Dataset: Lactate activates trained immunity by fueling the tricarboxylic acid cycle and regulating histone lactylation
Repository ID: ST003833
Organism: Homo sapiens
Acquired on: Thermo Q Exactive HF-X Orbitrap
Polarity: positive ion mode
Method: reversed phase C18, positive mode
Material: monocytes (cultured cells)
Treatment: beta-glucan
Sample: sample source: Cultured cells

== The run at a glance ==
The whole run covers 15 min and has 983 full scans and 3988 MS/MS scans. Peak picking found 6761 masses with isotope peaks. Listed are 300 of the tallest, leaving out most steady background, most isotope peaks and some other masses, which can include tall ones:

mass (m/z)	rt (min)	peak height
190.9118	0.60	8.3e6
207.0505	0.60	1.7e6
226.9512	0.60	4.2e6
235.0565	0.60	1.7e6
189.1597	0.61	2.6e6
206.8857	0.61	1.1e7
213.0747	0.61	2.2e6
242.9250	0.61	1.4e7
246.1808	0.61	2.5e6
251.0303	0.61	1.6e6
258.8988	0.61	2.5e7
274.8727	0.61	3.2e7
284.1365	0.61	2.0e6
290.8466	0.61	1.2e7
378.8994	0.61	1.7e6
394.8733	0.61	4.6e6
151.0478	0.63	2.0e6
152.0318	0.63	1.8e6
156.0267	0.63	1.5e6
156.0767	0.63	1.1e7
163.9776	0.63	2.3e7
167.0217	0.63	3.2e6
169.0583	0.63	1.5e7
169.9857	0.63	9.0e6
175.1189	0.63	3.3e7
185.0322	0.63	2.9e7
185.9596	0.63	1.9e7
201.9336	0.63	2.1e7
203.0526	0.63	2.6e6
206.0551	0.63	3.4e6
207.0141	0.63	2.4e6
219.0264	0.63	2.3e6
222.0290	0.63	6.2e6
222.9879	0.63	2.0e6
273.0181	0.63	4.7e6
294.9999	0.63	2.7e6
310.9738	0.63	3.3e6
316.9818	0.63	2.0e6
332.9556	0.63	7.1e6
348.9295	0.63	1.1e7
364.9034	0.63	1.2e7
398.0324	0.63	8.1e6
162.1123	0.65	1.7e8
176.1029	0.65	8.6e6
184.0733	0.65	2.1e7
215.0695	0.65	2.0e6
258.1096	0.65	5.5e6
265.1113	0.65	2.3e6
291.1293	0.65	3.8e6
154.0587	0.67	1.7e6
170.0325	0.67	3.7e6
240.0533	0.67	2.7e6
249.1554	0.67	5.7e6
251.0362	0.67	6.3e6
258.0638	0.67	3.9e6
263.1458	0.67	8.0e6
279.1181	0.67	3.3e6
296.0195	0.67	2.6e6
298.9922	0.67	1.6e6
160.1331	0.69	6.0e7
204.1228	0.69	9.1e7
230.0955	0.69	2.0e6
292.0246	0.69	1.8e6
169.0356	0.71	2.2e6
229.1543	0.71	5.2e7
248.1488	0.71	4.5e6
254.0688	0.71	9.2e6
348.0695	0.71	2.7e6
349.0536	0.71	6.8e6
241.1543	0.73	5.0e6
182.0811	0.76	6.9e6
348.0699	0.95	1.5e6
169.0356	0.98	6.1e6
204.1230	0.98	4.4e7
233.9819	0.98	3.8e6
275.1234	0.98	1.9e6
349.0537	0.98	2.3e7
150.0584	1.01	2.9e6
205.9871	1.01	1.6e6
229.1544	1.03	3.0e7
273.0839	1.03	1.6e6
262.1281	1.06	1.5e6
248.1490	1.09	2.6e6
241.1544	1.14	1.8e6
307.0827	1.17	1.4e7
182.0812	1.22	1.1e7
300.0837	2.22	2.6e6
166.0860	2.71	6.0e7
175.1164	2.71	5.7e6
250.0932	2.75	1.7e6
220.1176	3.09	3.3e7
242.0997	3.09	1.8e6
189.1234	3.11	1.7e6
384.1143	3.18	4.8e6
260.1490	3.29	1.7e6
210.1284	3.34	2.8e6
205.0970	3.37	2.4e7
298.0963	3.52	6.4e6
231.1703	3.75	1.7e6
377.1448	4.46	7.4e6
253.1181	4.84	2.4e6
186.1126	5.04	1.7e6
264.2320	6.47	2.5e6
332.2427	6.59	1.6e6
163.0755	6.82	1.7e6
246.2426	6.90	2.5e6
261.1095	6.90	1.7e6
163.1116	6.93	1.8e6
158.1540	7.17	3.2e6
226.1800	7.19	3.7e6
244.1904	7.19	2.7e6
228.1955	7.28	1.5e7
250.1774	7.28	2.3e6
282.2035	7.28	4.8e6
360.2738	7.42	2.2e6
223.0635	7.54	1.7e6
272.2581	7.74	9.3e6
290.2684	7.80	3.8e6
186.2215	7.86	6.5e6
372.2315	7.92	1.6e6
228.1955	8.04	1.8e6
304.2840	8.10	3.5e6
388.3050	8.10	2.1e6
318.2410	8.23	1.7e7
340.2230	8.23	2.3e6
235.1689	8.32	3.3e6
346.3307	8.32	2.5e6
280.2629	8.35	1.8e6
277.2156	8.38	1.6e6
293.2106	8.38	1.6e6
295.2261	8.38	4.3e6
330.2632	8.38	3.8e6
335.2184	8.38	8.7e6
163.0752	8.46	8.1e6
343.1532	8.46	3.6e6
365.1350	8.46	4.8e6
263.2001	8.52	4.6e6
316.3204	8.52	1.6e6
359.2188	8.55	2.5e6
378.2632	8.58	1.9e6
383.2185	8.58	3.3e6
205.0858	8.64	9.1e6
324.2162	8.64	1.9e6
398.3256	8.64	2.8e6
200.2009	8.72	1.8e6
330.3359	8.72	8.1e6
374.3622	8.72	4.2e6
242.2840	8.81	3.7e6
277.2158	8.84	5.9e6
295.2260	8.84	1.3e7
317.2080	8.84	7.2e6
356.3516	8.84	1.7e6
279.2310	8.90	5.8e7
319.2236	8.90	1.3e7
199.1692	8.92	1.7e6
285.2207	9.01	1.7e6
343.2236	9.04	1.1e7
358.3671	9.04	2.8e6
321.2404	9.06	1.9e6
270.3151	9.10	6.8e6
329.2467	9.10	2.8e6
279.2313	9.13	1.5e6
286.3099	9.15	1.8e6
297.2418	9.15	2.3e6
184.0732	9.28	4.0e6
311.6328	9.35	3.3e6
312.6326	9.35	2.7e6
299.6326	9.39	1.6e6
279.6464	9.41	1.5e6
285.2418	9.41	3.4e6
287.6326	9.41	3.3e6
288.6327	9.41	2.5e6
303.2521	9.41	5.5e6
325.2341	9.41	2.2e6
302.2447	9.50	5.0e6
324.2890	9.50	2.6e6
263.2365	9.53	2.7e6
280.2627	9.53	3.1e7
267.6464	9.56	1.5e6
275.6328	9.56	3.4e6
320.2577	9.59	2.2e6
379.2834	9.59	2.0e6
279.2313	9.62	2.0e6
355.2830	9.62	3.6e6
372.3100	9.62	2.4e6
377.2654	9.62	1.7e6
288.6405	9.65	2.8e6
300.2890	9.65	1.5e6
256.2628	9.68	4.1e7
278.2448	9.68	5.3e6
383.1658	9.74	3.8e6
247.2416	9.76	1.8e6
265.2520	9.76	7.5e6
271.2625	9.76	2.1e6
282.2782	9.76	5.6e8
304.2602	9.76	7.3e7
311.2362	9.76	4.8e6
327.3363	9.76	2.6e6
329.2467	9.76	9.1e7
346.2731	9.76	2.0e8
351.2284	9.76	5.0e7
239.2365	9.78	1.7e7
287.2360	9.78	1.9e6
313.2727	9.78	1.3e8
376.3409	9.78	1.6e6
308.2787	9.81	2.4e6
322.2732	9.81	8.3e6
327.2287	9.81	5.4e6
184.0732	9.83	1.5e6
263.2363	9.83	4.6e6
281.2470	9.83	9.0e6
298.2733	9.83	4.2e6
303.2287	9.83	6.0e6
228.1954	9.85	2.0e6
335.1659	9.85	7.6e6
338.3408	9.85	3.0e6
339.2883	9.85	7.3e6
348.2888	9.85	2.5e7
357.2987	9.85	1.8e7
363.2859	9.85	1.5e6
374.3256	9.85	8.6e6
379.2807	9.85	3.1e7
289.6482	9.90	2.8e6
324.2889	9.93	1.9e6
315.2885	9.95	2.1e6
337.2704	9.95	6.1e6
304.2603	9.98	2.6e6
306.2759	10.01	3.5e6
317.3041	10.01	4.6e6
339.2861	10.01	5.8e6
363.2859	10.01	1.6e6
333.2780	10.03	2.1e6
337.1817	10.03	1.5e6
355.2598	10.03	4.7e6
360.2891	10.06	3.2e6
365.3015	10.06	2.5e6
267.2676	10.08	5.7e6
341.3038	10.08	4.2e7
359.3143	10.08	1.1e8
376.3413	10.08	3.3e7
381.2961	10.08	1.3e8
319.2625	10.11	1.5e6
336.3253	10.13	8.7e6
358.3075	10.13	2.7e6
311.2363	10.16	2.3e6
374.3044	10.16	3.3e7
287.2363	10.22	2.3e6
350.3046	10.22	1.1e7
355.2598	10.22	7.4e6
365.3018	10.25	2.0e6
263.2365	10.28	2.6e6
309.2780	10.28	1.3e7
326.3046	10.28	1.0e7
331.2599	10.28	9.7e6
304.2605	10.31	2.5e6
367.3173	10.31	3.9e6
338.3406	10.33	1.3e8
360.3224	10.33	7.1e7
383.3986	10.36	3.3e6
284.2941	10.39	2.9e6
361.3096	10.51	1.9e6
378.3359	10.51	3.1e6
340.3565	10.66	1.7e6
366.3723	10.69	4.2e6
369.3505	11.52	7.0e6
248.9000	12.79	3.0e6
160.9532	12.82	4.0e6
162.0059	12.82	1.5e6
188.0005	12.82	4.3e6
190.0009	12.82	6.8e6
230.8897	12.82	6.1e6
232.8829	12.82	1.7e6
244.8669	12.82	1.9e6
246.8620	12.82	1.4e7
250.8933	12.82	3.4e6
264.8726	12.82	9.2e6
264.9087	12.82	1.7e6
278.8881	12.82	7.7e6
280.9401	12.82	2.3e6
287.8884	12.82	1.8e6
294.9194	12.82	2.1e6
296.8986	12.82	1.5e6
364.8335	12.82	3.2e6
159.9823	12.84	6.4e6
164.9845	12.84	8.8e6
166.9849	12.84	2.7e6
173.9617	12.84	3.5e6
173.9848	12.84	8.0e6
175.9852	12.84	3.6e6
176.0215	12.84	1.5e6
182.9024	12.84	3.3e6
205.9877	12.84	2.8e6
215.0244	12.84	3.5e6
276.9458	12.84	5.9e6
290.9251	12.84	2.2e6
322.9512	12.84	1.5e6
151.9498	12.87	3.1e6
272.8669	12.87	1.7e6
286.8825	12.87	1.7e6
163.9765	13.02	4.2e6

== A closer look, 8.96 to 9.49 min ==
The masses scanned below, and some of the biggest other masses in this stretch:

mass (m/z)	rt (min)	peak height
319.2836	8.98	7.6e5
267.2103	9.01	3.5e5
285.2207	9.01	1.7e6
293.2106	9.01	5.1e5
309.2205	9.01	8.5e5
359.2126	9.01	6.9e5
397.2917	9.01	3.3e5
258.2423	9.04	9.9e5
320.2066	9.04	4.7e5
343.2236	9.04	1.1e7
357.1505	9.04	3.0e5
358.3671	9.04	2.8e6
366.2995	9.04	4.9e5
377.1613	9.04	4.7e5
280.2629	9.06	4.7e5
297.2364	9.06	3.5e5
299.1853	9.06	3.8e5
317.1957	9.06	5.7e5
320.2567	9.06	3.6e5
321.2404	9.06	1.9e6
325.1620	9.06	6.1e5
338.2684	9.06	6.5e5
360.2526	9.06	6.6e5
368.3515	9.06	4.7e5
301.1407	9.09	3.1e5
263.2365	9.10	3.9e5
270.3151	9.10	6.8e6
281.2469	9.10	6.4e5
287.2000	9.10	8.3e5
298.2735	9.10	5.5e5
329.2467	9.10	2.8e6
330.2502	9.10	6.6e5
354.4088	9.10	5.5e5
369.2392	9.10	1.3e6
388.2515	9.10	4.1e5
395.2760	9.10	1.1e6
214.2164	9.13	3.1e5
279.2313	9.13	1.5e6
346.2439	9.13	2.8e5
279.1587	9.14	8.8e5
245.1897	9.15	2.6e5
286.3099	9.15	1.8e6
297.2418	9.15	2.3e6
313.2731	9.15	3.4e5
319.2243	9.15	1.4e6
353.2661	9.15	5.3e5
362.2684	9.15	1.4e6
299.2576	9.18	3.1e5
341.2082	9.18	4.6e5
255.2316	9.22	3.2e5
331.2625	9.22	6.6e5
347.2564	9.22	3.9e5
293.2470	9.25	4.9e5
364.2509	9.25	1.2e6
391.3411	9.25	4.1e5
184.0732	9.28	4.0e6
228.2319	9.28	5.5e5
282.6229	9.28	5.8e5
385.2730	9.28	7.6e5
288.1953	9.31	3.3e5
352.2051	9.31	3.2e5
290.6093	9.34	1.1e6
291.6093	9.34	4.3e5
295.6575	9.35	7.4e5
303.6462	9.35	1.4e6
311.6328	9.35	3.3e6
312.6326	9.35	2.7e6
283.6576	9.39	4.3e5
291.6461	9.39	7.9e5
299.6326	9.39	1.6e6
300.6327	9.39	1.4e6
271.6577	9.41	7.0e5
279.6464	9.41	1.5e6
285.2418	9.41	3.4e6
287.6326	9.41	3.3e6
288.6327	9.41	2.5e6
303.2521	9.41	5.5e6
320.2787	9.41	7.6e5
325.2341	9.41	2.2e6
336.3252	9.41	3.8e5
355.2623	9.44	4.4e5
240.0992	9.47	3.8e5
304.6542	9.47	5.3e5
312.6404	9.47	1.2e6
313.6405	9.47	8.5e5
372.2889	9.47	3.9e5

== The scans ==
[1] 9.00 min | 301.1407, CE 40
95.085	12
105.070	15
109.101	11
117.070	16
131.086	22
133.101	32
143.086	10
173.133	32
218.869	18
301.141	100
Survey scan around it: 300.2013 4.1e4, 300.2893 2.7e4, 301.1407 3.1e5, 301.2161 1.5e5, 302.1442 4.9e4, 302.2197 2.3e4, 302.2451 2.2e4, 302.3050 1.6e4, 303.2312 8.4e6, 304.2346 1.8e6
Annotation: Best ion formula, uncertain: C16H22NaO4+. Confidence 0.54.
Fragment ions:
95.085 C7H11+
105.070 C8H9+ loss of C8H13NaO4
109.101 C8H13+ loss of C8H9NaO4
117.070 C9H9+ loss of C7H13NaO4
131.086 C10H11+ loss of C6H11NaO4
133.101 C10H13+ loss of C6H9NaO4
143.086 C11H11+ loss of C5H11NaO4
173.133 C13H17+ loss of C3H5NaO4
301.141 C16H22NaO4+ precursor

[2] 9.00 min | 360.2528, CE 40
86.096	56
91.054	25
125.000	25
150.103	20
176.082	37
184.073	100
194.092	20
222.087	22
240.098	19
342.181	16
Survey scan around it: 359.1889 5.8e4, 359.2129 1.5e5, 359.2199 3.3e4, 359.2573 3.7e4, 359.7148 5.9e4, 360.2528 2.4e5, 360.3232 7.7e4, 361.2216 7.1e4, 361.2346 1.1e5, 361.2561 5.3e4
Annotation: Small ions: 91.054 C7H7+, 86.096 C5H12N+. Often a marker: 91.054 (benzyl or tropylium); isomers are possible. The spectrum may be mixed.

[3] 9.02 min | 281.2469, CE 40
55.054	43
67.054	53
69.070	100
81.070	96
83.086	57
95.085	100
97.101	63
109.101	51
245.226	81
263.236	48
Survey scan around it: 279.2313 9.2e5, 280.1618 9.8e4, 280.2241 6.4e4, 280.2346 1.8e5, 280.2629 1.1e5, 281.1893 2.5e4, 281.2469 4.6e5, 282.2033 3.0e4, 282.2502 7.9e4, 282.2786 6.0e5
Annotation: The ion is C18H33O2+. Confidence 1.00.
Fragment ions:
55.054 C4H7+
67.054 C5H7+
69.070 C5H9+
81.070 C6H9+
83.086 C6H11+ loss of C12H22O2
95.085 C7H11+ loss of C11H22O2
97.101 C7H13+ loss of C11H20O2
109.101 C8H13+ loss of C10H20O2
245.226 C18H29+ loss of 2 H2O
263.236 C18H31O+ loss of H2O

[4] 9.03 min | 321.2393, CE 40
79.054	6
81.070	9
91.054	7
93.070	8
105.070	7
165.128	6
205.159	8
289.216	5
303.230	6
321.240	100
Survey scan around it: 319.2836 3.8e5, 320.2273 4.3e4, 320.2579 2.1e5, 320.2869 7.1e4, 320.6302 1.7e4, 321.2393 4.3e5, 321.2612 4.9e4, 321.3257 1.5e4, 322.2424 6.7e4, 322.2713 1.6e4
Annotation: Precursor loses H2O to 303.230. Small ions: 105.070 C8H9+, 93.070 C7H9+, 91.054 C7H7+, 81.070 C6H9+, 79.054 C6H7+. Often a marker: 91.054 (benzyl or tropylium); isomers are possible. Formula candidates: C15H33N2O5+, score 0.08.

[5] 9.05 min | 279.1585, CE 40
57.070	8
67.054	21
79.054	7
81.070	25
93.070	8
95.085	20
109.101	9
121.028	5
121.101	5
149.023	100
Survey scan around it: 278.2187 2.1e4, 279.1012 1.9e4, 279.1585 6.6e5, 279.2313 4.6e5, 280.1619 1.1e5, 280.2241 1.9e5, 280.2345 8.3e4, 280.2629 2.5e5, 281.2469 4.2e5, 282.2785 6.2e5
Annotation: C16H23O4+; most likely C16H22O4 as [M+H]+. No structure assigned. Confidence 0.93.
Fragment ions:
57.070 C4H9+
67.054 C5H7+
79.054 C6H7+
81.070 C6H9+ loss of C10H14O4
93.070 C7H9+ loss of C9H14O4
95.085 C7H11+ loss of C9H12O4
109.101 C8H13+ loss of C8H10O4
121.028 C7H5O2+ loss of C9H18O2
121.101 C9H13+ loss of C7H10O4
149.023 C8H5O3+ loss of C8H18O

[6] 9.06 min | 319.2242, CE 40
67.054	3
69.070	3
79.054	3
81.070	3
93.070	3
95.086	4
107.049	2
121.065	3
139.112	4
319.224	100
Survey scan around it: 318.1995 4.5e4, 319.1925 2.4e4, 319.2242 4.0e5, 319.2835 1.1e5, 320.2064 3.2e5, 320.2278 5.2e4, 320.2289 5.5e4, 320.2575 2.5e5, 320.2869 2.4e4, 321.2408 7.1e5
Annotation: Tentatively the lipid FA 18:2;O (C18H32O3, [M+Na]+). Another ion of the same compound would help confirm this. Confidence 0.55.
Fragment ions:
67.054 C5H7+
69.070 C5H9+
79.054 C6H7+
81.070 C6H9+
93.070 C7H9+
95.086 C7H11+
107.049 C7H7O+
121.065 C8H9O+
139.112 C9H15O+ loss of C9H17NaO2
319.224 C18H32NaO3+ precursor

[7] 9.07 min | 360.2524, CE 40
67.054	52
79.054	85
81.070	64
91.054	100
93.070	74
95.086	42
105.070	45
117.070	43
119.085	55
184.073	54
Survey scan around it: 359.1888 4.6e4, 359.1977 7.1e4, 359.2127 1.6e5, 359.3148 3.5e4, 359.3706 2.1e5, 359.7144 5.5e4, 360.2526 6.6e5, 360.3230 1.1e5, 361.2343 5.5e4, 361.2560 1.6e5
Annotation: Ion C22H34NO3+; neutral C22H33NO3, RDBE 7; structure open.
Fragment ions:
67.054 C5H7+
79.054 C6H7+
81.070 C6H9+
91.054 C7H7+
93.070 C7H9+
95.086 C7H11+
105.070 C8H9+
117.070 C9H9+
119.085 C9H11+

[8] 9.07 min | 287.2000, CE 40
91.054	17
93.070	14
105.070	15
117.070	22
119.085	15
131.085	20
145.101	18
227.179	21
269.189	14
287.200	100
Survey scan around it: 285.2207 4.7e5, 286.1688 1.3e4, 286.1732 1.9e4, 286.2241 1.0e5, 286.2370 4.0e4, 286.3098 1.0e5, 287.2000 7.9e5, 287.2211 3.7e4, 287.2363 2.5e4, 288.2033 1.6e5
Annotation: The ion is C19H27O2+. Confidence 1.00.
Fragment ions:
91.054 C7H7+ loss of C12H20O2
93.070 C7H9+ loss of C12H18O2
105.070 C8H9+ loss of C11H18O2
117.070 C9H9+ loss of C10H18O2
119.085 C9H11+ loss of C10H16O2
131.085 C10H11+ loss of C9H16O2
145.101 C11H13+ loss of C8H14O2
227.179 C17H23+ loss of C2H4O2
269.189 C19H25O+ loss of H2O
287.200 C19H27O2+ precursor

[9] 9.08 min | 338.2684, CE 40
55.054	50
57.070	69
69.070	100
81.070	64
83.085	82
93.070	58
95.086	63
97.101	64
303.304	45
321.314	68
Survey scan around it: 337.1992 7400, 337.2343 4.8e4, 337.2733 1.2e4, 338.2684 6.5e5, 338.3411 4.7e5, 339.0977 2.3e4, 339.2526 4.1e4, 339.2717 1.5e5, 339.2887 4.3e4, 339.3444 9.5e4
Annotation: The ion is C20H36NO3+. Another ion of the same compound would help confirm this. Confidence 0.98.
Fragment ions:
55.054 C4H7+
57.070 C4H9+
69.070 C5H9+
81.070 C6H9+
83.085 C6H11+
93.070 C7H9+
95.086 C7H11+
97.101 C7H13+

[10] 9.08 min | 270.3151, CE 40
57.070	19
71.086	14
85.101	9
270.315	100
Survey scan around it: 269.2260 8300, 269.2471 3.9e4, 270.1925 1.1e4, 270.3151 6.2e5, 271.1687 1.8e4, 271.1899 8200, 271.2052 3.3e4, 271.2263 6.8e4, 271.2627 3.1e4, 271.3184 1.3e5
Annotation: The ion is C18H40N+. Confidence 1.00. Class: Organonitrogen compounds.
Fragment ions:
57.070 C4H9+
71.086 C5H11+ loss of C13H29N
85.101 C6H13+ loss of C12H27N
270.315 C18H40N+ precursor

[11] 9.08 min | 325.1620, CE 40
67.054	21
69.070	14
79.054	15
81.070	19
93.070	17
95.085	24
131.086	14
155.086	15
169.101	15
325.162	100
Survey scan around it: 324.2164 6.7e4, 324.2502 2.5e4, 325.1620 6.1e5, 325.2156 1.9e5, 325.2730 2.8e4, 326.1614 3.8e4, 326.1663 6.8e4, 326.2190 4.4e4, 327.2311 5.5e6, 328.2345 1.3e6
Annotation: Best ion formula, uncertain: C15H26NaO6+. This spectrum alone may not be enough to confirm it. Confidence 0.52.
Fragment ions:
67.054 C5H7+
69.070 C5H9+
79.054 C6H7+
81.070 C6H9+
93.070 C7H9+
95.085 C7H11+
131.086 C10H11+
155.086 C12H11+
169.101 C13H13+
325.162 C15H26NaO6+ precursor

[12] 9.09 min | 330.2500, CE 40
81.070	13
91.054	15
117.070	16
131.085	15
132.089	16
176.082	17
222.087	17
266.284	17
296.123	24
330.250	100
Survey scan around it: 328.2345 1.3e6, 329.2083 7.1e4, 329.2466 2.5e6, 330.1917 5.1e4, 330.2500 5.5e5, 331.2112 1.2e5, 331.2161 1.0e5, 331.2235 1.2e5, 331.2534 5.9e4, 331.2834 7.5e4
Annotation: Small ions: 117.070 C9H9+, 91.054 C7H7+, 81.070 C6H9+. Often a marker: 91.054 (benzyl or tropylium); isomers are possible.

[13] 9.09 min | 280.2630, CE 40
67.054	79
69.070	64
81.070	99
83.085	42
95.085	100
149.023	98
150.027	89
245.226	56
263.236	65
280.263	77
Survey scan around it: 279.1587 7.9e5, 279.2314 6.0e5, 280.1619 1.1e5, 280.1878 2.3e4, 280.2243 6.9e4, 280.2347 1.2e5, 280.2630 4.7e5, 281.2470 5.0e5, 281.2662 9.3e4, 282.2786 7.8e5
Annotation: Best ion formula, uncertain: C18H34NO+. Confidence 0.88.
Fragment ions:
67.054 C5H7+
69.070 C5H9+
81.070 C6H9+ loss of C12H25NO
83.085 C6H11+ loss of C12H23NO
95.085 C7H11+ loss of C11H23NO
245.226 C18H29+ loss of H2O + NH3
263.236 C18H31O+ loss of NH3
280.263 C18H34NO+ precursor

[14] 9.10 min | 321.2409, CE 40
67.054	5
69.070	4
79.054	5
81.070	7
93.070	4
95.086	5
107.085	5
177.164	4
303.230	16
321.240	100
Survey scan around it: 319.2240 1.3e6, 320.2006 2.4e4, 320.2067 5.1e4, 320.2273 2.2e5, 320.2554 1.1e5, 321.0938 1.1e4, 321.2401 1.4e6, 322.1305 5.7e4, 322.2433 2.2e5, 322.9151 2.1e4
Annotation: Precursor loses H2O to 303.230. Small ions: 107.085 C8H11+, 95.086 C7H11+, 93.070 C7H9+, 81.070 C6H9+, 79.054 C6H7+, 69.070 C5H9+, 67.054 C5H7+.

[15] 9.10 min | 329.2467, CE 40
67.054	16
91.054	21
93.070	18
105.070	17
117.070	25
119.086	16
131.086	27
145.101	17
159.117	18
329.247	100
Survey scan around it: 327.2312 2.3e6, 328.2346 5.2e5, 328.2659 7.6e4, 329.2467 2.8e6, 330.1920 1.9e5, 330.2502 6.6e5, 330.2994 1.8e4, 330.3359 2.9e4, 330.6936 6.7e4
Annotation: Likely the lipid FA 22:5;O (C22H34O3, [M+H-H2O]+). Confidence 0.84.
Fragment ions:
67.054 C5H7+
91.054 C7H7+
93.070 C7H9+
105.070 C8H9+
117.070 C9H9+
119.086 C9H11+
131.086 C10H11+ loss of C12H22O2
145.101 C11H13+ loss of C11H20O2
159.117 C12H15+ loss of C10H18O2
329.247 C22H33O2+ precursor

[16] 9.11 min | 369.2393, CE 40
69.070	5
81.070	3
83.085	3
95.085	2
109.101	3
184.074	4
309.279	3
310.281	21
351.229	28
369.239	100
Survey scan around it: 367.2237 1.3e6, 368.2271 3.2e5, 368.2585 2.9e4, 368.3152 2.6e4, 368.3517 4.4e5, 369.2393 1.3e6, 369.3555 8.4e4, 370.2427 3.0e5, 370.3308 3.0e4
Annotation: Best ion formula, uncertain: C22H34NaO3+. This spectrum alone may not be enough to confirm it. Confidence 0.68.
Fragment ions:
69.070 C5H9+
81.070 C6H9+
83.085 C6H11+
95.085 C7H11+
109.101 C8H13+
351.229 C22H32NaO2+ loss of H2O
369.239 C22H34NaO3+ precursor

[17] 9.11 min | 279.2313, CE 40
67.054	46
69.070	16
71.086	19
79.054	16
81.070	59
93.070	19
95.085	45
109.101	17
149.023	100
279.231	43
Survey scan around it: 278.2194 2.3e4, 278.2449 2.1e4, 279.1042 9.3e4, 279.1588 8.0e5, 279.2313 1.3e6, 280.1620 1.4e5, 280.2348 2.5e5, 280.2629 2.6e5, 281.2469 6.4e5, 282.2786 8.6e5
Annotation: The ion is C18H31O2+. Confidence 1.00. Class: Fatty Acyls.
Fragment ions:
67.054 C5H7+
69.070 C5H9+
71.086 C5H11+
79.054 C6H7+
81.070 C6H9+ loss of C12H22O2
93.070 C7H9+ loss of C11H22O2
95.085 C7H11+ loss of C11H20O2
109.101 C8H13+ loss of C10H18O2
279.231 C18H31O2+ precursor

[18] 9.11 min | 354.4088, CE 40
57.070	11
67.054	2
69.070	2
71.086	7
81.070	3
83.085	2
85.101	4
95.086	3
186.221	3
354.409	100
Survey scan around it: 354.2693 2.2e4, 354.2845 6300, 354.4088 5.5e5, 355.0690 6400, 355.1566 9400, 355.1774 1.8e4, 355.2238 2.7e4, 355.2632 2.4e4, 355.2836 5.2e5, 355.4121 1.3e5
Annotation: Best ion formula, uncertain: C24H52N+. Confidence 0.84.
Fragment ions:
57.070 C4H9+
69.070 C5H9+
71.086 C5H11+
83.085 C6H11+
85.101 C6H13+
186.221 C12H28N+ loss of C12H24
354.409 C24H52N+ precursor

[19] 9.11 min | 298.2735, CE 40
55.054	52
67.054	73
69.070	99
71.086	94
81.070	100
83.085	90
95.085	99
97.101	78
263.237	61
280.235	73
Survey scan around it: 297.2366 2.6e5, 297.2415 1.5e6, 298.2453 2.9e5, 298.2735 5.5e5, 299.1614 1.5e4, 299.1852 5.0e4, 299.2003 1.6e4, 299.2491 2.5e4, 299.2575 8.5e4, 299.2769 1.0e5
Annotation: Elutes with scan 3, and together they fit one molecule, C18H32O2, as [M+H]+ there and [M+NH4]+ here. The ion is then C18H36NO2+.
Fragment ions:
55.054 C4H7+
67.054 C5H7+
69.070 C5H9+
71.086 C5H11+
81.070 C6H9+
83.085 C6H11+
95.085 C7H11+
97.101 C7H13+
263.237 C18H31O+ loss of H2O + NH3

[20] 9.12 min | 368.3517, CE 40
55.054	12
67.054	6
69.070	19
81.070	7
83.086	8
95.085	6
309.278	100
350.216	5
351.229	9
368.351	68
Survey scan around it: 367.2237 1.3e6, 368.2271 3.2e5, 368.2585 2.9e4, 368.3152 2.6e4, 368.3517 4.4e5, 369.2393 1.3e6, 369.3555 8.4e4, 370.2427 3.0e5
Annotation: Tentatively the lipid FA 18:1 ester of choline (C23H46NO2, [M]+). Confidence 0.62.
Fragment ions:
55.054 C4H7+
67.054 C5H7+
69.070 C5H9+
81.070 C6H9+
83.086 C6H11+
95.085 C7H11+
309.278 C20H37O2+ loss of C3H9N
368.351 C23H46NO2+ precursor

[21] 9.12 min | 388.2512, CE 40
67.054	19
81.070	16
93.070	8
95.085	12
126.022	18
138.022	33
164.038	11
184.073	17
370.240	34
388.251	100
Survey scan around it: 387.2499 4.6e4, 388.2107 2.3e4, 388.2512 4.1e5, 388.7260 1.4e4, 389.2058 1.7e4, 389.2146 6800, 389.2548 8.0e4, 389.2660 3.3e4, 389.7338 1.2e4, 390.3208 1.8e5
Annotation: Level 4: C20H37NO4S | [M+H]+.
Fragment ions:
67.054 C5H7+
81.070 C6H9+
93.070 C7H9+
95.085 C7H11+
126.022 C2H8NO3S+
138.022 C3H8NO3S+
164.038 C5H10NO3S+
370.240 C20H36NO3S+ loss of H2O
388.251 C20H38NO4S+ precursor

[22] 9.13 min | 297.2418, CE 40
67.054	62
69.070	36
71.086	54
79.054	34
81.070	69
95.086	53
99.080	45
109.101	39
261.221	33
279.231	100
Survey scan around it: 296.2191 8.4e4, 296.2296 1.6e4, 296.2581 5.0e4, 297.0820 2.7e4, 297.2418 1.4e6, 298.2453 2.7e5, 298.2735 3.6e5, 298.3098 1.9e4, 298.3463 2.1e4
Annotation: Elutes with scan 6, and together they fit one molecule, C18H32O3, as [M+Na]+ there and [M+H]+ here. Tentatively the lipid FA 18:2;O (C18H32O3, [M+H]+). Confidence 0.59.
Fragment ions:
67.054 C5H7+
69.070 C5H9+
71.086 C5H11+
79.054 C6H7+
81.070 C6H9+
95.086 C7H11+
99.080 C6H11O+ loss of C12H22O2
109.101 C8H13+ loss of C10H20O3
261.221 C18H29O+ loss of 2 H2O
279.231 C18H31O2+ loss of H2O

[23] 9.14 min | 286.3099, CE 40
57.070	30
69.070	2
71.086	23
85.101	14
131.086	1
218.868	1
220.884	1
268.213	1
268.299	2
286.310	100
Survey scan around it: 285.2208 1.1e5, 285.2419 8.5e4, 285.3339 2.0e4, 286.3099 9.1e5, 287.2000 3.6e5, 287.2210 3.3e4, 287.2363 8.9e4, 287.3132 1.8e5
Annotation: The ion is C18H40NO+. Confidence 1.00.
Fragment ions:
57.070 C4H9+
69.070 C5H9+
71.086 C5H11+
85.101 C6H13+
268.299 C18H38N+ loss of H2O
286.310 C18H40NO+ precursor

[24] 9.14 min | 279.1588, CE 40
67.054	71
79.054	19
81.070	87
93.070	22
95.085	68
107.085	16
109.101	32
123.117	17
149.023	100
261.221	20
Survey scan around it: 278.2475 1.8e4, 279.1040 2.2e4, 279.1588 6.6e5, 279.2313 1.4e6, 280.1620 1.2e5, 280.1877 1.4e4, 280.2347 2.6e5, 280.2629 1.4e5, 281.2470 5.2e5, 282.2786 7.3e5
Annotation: C16H23O4+; most likely C16H22O4 as [M+H]+. No structure assigned. Confidence 0.98.
Fragment ions:
67.054 C5H7+
79.054 C6H7+
81.070 C6H9+ loss of C10H14O4
93.070 C7H9+ loss of C9H14O4
95.085 C7H11+ loss of C9H12O4
107.085 C8H11+ loss of C8H12O4
109.101 C8H13+ loss of C8H10O4
123.117 C9H15+ loss of C7H8O4
149.023 C8H5O3+ loss of C8H18O

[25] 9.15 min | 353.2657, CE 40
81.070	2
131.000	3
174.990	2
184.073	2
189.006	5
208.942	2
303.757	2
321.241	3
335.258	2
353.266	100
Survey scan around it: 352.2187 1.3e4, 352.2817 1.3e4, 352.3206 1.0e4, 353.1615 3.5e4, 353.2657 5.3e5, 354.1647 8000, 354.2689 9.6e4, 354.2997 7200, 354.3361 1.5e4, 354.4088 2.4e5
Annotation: Small ions: 81.070 C6H9+.

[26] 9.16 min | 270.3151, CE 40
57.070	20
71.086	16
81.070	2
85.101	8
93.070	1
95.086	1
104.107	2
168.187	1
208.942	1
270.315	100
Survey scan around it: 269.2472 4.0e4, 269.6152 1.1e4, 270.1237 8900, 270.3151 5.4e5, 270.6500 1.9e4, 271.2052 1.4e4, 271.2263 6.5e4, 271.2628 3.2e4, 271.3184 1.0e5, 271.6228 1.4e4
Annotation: The ion is C18H40N+. Confidence 1.00. Class: Organonitrogen compounds.
Fragment ions:
57.070 C4H9+
71.086 C5H11+ loss of C13H29N
85.101 C6H13+ loss of C12H27N
270.315 C18H40N+ precursor

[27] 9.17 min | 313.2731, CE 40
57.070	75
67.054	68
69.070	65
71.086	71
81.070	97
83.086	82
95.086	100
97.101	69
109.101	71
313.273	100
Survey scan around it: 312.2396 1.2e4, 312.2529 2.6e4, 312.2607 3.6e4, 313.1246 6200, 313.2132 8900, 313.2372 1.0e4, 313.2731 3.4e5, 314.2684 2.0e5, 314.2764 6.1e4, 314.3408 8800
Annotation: Level 4: C19H37O3+.
Fragment ions:
57.070 C4H9+
67.054 C5H7+
69.070 C5H9+
71.086 C5H11+
81.070 C6H9+
83.086 C6H11+
95.086 C7H11+
97.101 C7H13+
109.101 C8H13+
313.273 C19H37O3+ precursor

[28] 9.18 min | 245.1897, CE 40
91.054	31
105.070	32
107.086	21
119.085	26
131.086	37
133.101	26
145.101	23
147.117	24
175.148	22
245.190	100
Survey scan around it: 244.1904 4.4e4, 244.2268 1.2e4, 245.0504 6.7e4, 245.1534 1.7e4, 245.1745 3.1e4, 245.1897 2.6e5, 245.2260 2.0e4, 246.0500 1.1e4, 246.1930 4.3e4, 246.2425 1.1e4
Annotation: The ion is C17H25O+. Confidence 1.00.
Fragment ions:
91.054 C7H7+ loss of C10H18O
105.070 C8H9+ loss of C9H16O
107.086 C8H11+ loss of C9H14O
119.085 C9H11+ loss of C8H14O
131.086 C10H11+ loss of C7H14O
133.101 C10H13+ loss of C7H12O
145.101 C11H13+ loss of C6H12O
147.117 C11H15+ loss of C6H10O
175.148 C13H19+ loss of C4H6O
245.190 C17H25O+ precursor

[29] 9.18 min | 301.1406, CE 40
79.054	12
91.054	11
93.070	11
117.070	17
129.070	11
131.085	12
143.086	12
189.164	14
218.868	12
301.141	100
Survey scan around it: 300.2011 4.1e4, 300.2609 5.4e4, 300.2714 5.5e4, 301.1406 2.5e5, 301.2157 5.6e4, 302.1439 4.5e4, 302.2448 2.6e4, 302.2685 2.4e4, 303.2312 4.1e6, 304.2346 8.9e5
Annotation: Best ion formula, uncertain: C16H22NaO4+. Confidence 0.52.
Fragment ions:
79.054 C6H7+
91.054 C7H7+
93.070 C7H9+
117.070 C9H9+ loss of C7H13NaO4
129.070 C10H9+ loss of C6H13NaO4
131.085 C10H11+ loss of C6H11NaO4
143.086 C11H11+ loss of C5H11NaO4
189.164 C14H21+ loss of C2HNaO4
301.141 C16H22NaO4+ precursor

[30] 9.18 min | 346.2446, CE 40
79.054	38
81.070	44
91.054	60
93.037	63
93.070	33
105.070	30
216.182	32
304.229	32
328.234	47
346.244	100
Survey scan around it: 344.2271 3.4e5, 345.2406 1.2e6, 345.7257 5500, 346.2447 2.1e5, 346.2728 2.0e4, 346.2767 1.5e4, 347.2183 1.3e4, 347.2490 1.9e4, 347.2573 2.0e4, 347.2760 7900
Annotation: The ion is C22H33O3+. What was isolated is the M+1 isotope of that ion. Confidence 0.97.

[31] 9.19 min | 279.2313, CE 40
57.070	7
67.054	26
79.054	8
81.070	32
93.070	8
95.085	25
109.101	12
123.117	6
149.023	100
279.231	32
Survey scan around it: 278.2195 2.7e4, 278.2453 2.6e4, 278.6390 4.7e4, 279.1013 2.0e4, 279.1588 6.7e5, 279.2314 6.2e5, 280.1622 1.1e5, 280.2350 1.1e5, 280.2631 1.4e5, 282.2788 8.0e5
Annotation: The ion is C18H31O2+. The spectrum may be mixed.

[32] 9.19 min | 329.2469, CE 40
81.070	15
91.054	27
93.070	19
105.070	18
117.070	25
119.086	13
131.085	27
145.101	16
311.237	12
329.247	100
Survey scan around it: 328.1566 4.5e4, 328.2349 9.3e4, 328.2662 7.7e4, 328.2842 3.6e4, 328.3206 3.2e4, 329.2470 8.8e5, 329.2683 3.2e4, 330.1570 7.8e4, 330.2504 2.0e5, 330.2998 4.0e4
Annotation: Likely the lipid FA 22:5;O (C22H34O3, [M+H-H2O]+). Confidence 0.82.
Fragment ions:
81.070 C6H9+
91.054 C7H7+
93.070 C7H9+
105.070 C8H9+
117.070 C9H9+
119.086 C9H11+
131.085 C10H11+ loss of C12H22O2
145.101 C11H13+ loss of C11H20O2
311.237 C22H31O+ loss of H2O
329.247 C22H33O2+ precursor

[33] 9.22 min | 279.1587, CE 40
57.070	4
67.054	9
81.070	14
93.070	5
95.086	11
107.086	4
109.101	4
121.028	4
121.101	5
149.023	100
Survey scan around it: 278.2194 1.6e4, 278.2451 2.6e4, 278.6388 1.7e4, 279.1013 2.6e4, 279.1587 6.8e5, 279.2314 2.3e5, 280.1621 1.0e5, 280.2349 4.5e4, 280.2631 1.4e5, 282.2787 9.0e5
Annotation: C16H23O4+; most likely C16H22O4 as [M+H]+. No structure assigned. Confidence 0.95.
Fragment ions:
67.054 C5H7+
81.070 C6H9+ loss of C10H14O4
93.070 C7H9+ loss of C9H14O4
95.086 C7H11+ loss of C9H12O4
109.101 C8H13+ loss of C8H10O4
121.028 C7H5O2+ loss of C9H18O2
121.101 C9H13+ loss of C7H10O4
149.023 C8H5O3+ loss of C8H18O

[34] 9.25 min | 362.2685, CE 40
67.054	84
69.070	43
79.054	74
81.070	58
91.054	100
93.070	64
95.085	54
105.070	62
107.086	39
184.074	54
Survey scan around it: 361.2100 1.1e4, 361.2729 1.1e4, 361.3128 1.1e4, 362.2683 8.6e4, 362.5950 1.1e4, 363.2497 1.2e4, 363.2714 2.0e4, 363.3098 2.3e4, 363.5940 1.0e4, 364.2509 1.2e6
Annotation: Formula candidates: C22H36NO3+, score 0.51. Assuming C22H36NO3+: assigned ions: 107.086 C8H11+, 105.070 C8H9+, 95.085 C7H11+, 93.070 C7H9+, 91.054 C7H7+, 81.070 C6H9+, 79.054 C6H7+, 69.070 C5H9+, 67.054 C5H7+.

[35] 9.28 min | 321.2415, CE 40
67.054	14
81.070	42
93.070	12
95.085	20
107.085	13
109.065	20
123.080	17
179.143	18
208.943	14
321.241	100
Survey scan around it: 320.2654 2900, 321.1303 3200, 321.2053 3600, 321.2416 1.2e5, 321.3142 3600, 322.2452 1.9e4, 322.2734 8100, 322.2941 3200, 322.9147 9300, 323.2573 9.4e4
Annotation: The ion is C20H33O3+. Confidence 1.00. Class: Fatty Acyls.
Fragment ions:
67.054 C5H7+
81.070 C6H9+
93.070 C7H9+
95.085 C7H11+
107.085 C8H11+
109.065 C7H9O+
123.080 C8H11O+ loss of C12H22O2
179.143 C12H19O+ loss of C8H14O2
321.241 C20H33O3+ precursor

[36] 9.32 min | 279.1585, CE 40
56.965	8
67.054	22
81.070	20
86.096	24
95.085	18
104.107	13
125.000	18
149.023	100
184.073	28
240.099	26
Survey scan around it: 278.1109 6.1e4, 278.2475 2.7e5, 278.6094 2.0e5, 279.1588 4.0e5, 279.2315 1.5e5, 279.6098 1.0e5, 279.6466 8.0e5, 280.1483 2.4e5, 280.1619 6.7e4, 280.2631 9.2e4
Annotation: Small ions: 104.107 C5H14NO+, 95.085 C7H11+, 86.096 C5H12N+, 81.070 C6H9+, 67.054 C5H7+. The spectrum may be mixed.

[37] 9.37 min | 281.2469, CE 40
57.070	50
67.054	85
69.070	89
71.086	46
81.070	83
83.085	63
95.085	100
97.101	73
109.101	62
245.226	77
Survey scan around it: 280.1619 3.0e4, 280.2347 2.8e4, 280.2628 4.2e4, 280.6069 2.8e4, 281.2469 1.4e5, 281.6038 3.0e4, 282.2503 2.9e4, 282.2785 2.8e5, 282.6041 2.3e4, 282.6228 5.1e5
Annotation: The ion is C18H33O2+. Confidence 1.00.
Fragment ions:
57.070 C4H9+
67.054 C5H7+
69.070 C5H9+
71.086 C5H11+
81.070 C6H9+
83.085 C6H11+ loss of C12H22O2
95.085 C7H11+ loss of C11H22O2
97.101 C7H13+ loss of C11H20O2
109.101 C8H13+ loss of C10H20O2
245.226 C18H29+ loss of 2 H2O

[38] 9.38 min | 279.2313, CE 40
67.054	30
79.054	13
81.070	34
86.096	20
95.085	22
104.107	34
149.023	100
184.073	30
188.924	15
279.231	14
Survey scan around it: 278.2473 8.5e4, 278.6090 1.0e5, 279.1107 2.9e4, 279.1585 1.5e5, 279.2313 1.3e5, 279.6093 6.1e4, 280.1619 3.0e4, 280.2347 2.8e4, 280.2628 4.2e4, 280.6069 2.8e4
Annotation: Small ions: 95.085 C7H11+, 86.096 C5H12N+, 81.070 C6H9+, 79.054 C6H7+, 67.054 C5H7+. The spectrum may be mixed.

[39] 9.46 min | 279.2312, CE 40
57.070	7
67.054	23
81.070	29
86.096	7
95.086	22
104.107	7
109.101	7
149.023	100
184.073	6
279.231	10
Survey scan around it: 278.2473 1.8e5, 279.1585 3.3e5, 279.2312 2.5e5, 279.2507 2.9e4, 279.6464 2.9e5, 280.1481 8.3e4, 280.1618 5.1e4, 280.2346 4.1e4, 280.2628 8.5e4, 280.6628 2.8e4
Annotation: The ion is C18H31O2+. Much of the strong signal is not assigned to this ion. The spectrum may be mixed.

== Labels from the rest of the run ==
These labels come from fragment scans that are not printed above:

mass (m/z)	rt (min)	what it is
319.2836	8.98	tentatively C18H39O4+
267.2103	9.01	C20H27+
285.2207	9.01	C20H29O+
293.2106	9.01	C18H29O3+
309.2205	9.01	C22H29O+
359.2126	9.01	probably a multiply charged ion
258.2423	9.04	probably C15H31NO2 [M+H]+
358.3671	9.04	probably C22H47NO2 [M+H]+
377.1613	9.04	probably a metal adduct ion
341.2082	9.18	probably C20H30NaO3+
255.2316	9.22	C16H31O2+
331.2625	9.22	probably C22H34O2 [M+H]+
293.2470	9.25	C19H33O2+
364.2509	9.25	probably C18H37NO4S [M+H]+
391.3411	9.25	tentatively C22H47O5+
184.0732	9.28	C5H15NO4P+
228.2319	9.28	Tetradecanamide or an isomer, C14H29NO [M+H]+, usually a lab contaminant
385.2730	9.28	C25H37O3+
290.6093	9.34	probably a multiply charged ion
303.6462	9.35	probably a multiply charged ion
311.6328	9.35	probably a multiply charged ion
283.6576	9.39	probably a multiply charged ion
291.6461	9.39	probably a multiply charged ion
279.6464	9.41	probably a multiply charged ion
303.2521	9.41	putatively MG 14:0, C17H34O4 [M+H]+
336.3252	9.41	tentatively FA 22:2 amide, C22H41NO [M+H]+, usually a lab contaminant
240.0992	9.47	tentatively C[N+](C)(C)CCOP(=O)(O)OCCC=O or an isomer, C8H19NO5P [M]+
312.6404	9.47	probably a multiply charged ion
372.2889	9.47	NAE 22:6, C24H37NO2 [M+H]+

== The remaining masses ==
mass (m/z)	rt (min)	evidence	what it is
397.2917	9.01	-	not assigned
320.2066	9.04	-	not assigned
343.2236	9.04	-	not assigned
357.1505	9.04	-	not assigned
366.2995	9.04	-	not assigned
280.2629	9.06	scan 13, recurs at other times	tentatively C18H34NO+ (perhaps background, or a peak's tail)
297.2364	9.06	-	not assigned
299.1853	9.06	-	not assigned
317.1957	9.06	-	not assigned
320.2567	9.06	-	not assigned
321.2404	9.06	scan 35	C20H33O3+
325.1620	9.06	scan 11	tentatively C15H26NaO6+
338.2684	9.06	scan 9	probably C20H36NO3+
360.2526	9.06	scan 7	C22H34NO3+
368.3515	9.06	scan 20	tentatively FA 18:1 ester of choline, C23H46NO2 [M]+
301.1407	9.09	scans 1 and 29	tentatively C16H22NaO4+
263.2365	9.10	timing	probably [M+H-H2O]+ of the molecule that gives 281.2469 (C18H32O2)
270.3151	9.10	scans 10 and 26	C18H40N+
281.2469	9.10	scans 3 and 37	C18H33O2+, which with 298.2735 and 263.2365 fits [M+H]+ of C18H32O2
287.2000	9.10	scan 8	C19H27O2+
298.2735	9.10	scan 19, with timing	probably [M+NH4]+ of the molecule that gives 281.2469 (C18H32O2)
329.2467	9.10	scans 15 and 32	likely FA 22:5;O, C22H34O3 [M+H-H2O]+
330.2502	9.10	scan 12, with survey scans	probably an isotope peak of 329.2467
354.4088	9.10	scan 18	tentatively C24H52N+
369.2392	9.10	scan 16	tentatively C22H34NaO3+
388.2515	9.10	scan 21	probably C20H37NO4S [M+H]+
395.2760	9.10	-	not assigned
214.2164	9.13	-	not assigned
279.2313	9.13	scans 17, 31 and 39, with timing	probably [M+H-H2O]+ of the molecule that gives 297.2418 (tentatively FA 18:2;O)
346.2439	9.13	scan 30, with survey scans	probably an isotope peak of 345.2403
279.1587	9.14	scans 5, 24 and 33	probably C16H22O4 [M+H]+
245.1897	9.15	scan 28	C17H25O+
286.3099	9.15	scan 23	C18H40NO+
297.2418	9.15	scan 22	tentatively FA 18:2;O, C18H32O3 [M+H]+
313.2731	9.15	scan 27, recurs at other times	C19H37O3+ (perhaps background, or a peak's tail)
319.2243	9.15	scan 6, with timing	probably [M+Na]+ of the molecule that gives 297.2418 (tentatively FA 18:2;O)
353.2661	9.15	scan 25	not assigned
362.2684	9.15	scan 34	not assigned
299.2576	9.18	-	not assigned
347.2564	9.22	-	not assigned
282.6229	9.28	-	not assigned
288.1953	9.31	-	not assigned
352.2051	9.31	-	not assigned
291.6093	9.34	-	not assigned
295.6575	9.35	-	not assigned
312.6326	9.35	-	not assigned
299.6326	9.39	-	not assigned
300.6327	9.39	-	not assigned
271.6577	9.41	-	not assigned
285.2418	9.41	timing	probably [M+H-H2O]+ of the molecule that gives 303.2521 (putatively MG 14:0)
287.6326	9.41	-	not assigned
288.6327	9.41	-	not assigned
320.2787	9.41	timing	probably [M+NH4]+ of the molecule that gives 303.2521 (putatively MG 14:0)
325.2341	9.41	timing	probably [M+Na]+ of the molecule that gives 303.2521 (putatively MG 14:0)
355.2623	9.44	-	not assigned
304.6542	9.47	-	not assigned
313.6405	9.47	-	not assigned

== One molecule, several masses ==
- At 9.10 min, 3 masses probably come from one molecule, C18H32O2: 281.2469 [M+H]+, 298.2735 [M+NH4]+ and 263.2365 [M+H-H2O]+.
- At 9.15 min, 3 masses probably come from one molecule, tentatively FA 18:2;O (C18H32O3): 297.2418 [M+H]+, 319.2243 [M+Na]+ and 279.2313 [M+H-H2O]+.
- At 9.41 min, 4 masses probably come from one molecule, putatively MG 14:0 (C17H34O4): 303.2521 [M+H]+, 325.2341 [M+Na]+, 320.2787 [M+NH4]+ and 285.2418 [M+H-H2O]+.